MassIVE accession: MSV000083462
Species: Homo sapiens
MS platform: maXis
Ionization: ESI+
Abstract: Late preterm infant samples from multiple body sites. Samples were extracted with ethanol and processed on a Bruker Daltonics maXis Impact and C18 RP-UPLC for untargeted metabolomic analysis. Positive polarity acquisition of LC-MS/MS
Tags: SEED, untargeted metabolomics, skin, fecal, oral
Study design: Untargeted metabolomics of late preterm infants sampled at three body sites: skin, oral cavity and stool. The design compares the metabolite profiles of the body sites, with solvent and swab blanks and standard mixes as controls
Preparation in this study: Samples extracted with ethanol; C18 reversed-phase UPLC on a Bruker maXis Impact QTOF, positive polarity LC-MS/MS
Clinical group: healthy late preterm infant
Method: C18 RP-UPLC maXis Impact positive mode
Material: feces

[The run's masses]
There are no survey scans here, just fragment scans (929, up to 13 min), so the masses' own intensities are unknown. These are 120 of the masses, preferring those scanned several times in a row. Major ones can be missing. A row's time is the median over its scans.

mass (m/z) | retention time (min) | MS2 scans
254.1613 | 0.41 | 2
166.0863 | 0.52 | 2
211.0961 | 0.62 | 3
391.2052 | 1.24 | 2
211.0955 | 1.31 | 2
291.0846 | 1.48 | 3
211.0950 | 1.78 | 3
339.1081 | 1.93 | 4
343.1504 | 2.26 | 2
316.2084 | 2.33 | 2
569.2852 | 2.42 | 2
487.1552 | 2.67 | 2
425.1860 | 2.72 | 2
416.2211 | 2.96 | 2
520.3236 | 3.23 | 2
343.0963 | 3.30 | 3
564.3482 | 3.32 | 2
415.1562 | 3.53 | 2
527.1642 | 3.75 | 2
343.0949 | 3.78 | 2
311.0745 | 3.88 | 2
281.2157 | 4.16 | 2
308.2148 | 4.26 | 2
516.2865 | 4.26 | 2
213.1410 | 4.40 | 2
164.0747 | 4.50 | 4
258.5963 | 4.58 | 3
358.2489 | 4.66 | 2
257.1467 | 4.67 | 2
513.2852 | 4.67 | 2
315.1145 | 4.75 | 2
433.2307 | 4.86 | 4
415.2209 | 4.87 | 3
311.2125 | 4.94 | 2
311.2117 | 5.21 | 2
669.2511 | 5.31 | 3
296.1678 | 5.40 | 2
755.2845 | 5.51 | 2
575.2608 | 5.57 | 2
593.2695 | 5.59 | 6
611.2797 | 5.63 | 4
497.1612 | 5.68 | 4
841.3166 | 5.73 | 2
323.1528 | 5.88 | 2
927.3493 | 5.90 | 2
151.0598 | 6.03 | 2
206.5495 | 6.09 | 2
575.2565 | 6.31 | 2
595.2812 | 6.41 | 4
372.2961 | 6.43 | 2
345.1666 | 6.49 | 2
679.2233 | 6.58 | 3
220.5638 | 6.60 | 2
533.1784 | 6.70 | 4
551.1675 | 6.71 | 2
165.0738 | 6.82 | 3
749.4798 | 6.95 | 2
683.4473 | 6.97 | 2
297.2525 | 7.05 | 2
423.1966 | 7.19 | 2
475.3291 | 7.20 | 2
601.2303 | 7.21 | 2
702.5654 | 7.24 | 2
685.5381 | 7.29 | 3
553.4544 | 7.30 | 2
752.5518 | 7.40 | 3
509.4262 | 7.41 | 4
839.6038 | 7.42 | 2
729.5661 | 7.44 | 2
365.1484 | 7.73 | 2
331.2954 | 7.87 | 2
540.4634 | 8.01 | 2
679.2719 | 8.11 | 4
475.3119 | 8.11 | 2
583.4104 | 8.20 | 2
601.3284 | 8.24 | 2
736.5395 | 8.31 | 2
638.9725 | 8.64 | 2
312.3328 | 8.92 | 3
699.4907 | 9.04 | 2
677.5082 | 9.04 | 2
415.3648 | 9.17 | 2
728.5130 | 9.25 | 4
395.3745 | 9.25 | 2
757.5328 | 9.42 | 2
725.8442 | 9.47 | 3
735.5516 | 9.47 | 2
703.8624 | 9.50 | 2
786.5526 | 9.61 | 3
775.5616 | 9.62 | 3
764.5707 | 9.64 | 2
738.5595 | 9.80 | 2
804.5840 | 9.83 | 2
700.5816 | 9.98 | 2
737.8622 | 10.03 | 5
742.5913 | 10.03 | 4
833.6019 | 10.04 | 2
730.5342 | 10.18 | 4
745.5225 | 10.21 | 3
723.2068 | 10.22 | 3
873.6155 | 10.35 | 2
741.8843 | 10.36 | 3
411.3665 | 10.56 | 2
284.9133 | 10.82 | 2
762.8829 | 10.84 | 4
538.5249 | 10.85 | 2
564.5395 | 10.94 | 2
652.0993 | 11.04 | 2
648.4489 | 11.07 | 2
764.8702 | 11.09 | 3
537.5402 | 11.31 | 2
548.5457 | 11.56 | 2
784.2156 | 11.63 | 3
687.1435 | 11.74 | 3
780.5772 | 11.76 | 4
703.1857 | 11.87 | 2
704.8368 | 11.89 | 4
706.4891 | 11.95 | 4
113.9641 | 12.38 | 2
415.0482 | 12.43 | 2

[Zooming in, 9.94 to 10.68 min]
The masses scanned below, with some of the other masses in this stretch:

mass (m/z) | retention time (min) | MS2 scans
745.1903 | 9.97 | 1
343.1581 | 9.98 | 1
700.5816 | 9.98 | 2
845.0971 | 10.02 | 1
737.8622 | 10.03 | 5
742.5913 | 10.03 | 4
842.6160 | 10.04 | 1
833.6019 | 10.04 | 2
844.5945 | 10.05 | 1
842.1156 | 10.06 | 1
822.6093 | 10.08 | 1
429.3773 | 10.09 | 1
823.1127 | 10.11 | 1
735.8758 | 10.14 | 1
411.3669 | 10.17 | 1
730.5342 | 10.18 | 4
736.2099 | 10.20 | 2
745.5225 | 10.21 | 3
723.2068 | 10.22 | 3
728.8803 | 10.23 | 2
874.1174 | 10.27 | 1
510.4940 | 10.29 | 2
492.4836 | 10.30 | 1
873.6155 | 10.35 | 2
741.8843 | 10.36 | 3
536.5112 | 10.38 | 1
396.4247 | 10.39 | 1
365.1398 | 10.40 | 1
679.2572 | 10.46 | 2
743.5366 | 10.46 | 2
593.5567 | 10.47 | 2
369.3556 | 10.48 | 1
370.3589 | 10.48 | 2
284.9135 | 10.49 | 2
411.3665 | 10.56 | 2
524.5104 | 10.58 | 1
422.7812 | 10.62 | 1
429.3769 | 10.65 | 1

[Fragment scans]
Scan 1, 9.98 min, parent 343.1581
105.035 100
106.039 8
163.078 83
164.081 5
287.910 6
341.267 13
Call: [M+H]+ of C20H22O5; best candidate, uncertain: Di(propylene glycol) dibenzoate, CC(COCC(C)OC(=O)c1ccccc1)OC(=O)c1ccccc1. Estimated probability 0.60.
Structure candidates for C20H22O5 [M+H]+, most likely first:
- Di(propylene glycol) dibenzoate, CC(COCC(C)OC(=O)c1ccccc1)OC(=O)c1ccccc1, p=0.60
- 2-(2-benzoyloxypropoxy)propyl benzoate, CC(COC(=O)c1ccccc1)OCC(C)OC(=O)c1ccccc1, p=0.11
- 3-(3-benzoyloxypropoxy)propyl benzoate, O=C(OCCCOCCCOC(=O)c1ccccc1)c1ccccc1, p=0.10
- 2-(1-benzoyloxypropan-2-yloxy)propyl benzoate, CC(COC(=O)c1ccccc1)OC(C)COC(=O)c1ccccc1, p=0.09
- not listed, p=0.10

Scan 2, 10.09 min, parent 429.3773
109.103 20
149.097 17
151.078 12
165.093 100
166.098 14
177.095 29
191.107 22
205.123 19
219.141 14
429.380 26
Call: Ion formula C29H49O2+; adduct and structure open. Estimated probability 0.93. Class: Prenol lipids. This scan alone may not settle the call.

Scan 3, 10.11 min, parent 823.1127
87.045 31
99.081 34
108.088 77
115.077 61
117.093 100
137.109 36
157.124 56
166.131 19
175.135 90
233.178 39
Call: Fragments with one fitting formula: 137.109 C8H13N2+, 115.077 C6H11O2+, 87.045 C4H7O2+. No confident formula. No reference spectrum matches.

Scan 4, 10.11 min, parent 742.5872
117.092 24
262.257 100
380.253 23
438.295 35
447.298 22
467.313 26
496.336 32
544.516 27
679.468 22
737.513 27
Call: A weak lead: HexCer 36:2;O3, C42H79NO9, [M+H]+. Estimated probability 0.59.

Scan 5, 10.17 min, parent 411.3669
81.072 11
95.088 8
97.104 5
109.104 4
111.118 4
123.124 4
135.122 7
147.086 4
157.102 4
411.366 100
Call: Ion formula C29H47O+; adduct and structure open. This scan alone may not settle the call.

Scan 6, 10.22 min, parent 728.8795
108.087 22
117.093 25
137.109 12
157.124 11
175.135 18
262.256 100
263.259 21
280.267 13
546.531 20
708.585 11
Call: Fragments with one fitting formula: 157.124 C9H17O2+, 137.109 C8H13N2+. No confident formula. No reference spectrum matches.

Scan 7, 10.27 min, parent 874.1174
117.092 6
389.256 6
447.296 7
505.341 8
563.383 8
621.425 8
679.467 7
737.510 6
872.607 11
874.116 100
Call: No confident formula. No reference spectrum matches.

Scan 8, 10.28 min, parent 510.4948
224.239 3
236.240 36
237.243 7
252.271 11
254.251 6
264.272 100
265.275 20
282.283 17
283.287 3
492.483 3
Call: A weak lead: Cer 32:1;O2, C32H63NO3, [M+H]+. Estimated probability 0.60.

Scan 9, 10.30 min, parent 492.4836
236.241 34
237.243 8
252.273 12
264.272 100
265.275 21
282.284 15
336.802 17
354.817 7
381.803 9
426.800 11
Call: Elutes with scan 8, and together they fit one molecule, C32H63NO3, as [M+H]+ there and [M+H-H2O]+ here. A weak lead: Cer 32:1;O2, C32H63NO3, [M+H-H2O]+.

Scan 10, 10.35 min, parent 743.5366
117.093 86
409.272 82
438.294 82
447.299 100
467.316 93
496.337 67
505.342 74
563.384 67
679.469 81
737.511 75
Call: No confident formula. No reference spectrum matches.

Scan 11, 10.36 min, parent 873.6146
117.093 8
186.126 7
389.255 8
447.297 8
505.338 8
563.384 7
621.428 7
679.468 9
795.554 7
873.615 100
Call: No confident formula. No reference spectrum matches.

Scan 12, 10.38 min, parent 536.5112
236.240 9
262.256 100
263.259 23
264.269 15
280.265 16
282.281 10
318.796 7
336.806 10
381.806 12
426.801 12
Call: C34H66NO3+; most likely C34H65NO3 as [M+H]+. No structure assigned. Estimated probability 0.86.

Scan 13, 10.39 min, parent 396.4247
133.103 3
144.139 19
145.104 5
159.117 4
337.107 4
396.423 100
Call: C26H54NO+; most likely C26H53NO as [M+H]+. No structure assigned. This scan alone may not settle the call. Estimated probability 0.83.
Structure candidates for C26H53NO [M+H]+, most likely first:
- N-octyloctadecanamide, CCCCCCCCCCCCCCCCCC(=O)NCCCCCCCC, p=0.23
- N-hexadecyldecanamide, CCCCCCCCCCCCCCCCNC(=O)CCCCCCCCC, p=0.12
- 16-methyl-N-octylheptadecanamide, CCCCCCCCNC(=O)CCCCCCCCCCCCCCC(C)C, p=0.08
- N,N-dimethyltetracosanamide, CCCCCCCCCCCCCCCCCCCCCCCC(=O)N(C)C, p=0.04
- not listed, p=0.53

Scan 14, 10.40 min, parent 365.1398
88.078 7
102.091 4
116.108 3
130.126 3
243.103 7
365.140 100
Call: Tentative composition C20H22NaO5+. This scan alone may not settle the call.

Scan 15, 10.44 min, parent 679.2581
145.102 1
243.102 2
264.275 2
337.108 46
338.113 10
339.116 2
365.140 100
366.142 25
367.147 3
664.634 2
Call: Candidate ion formulas, none certain: C33H43O15+, score 0.38. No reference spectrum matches.

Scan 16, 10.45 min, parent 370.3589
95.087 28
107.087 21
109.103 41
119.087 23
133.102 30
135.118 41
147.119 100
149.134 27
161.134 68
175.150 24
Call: Tentative composition C27H45+. What was isolated is the M+1 isotope of that ion. Estimated probability 0.74.

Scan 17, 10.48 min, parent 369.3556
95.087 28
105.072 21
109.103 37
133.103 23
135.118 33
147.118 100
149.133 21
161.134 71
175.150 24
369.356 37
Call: C27H45+; most likely C27H48O2 as [M+H-2H2O]+. No structure assigned. This scan alone may not settle the call. Estimated probability 0.74.
Structure candidates for C27H48O2 [M+H-2H2O]+, most likely first:
- 5-beta-cholestan-3-beta,6-beta-diol, CC(C)CCCC(C)C1CCC2C3CC(O)C4CC(O)CCC4(C)C3CCC12C, p=0.10
- CC(C)CCCC(C)C1CCC2C3CCC4CC(O)CC(O)C4(C)C3CCC12C, p=0.05
- 5beta-cholestane-3alpha,7alpha-diol, CC(C)CCCC(C)C1CCC2C3C(O)CC4CC(O)CCC4(C)C3CCC12C, p=0.04
- 5alpha-Hydroxycholesterol, CC(C)CCCC(C)C1CCC2C3CCC4(O)CC(O)CCC4(C)C3CCC12C, p=0.04
- not listed, p=0.77

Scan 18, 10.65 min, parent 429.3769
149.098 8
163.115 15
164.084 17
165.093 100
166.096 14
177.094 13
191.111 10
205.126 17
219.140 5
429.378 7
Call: Ion formula C29H49O2+; adduct and structure open. This scan alone may not settle the call. Estimated probability 0.94.

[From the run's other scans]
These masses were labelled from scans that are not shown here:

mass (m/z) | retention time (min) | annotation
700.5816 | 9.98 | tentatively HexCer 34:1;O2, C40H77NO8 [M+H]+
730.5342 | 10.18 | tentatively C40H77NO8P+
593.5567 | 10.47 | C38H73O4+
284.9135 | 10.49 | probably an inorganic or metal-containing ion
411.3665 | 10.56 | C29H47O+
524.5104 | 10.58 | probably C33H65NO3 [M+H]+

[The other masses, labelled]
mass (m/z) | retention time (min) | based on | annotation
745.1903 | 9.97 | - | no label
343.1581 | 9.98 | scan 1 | tentatively Di(propylene glycol) dibenzoate, C20H22O5 [M+H]+, usually a lab contaminant
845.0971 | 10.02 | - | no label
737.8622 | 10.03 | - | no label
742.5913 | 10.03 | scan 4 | tentatively HexCer 36:2;O3, C42H79NO9 [M+H]+
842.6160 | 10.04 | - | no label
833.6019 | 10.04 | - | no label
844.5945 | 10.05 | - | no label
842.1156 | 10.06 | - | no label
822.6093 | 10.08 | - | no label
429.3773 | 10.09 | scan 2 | probably C29H49O2+
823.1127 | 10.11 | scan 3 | no label
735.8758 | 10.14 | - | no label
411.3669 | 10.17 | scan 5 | probably C29H47O+
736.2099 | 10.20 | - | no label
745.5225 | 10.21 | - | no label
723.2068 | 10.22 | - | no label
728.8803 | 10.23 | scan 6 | no label
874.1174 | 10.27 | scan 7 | no label
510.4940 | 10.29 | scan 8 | tentatively Cer 32:1;O2, C32H63NO3 [M+H]+
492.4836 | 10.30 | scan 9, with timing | probably [M+H-H2O]+ of the molecule that gives 510.4940 (tentatively Cer 32:1;O2)
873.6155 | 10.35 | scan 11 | no label
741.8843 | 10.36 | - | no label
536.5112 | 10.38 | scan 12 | probably C34H65NO3 [M+H]+
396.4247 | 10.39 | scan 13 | probably C26H53NO [M+H]+
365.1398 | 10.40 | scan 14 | tentatively C20H22NaO5+
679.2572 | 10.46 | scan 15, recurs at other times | no label (perhaps background, or a peak's tail)
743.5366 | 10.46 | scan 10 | no label
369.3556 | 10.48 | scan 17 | probably C27H48O2 [M+H-2H2O]+
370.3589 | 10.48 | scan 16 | perhaps an isotope peak of C27H45+
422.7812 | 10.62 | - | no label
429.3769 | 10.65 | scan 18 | probably C29H49O2+

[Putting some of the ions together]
- At 10.29 min, 2 masses probably come from one molecule, tentatively Cer 32:1;O2 (C32H63NO3): 510.4940 [M+H]+ and 492.4836 [M+H-H2O]+.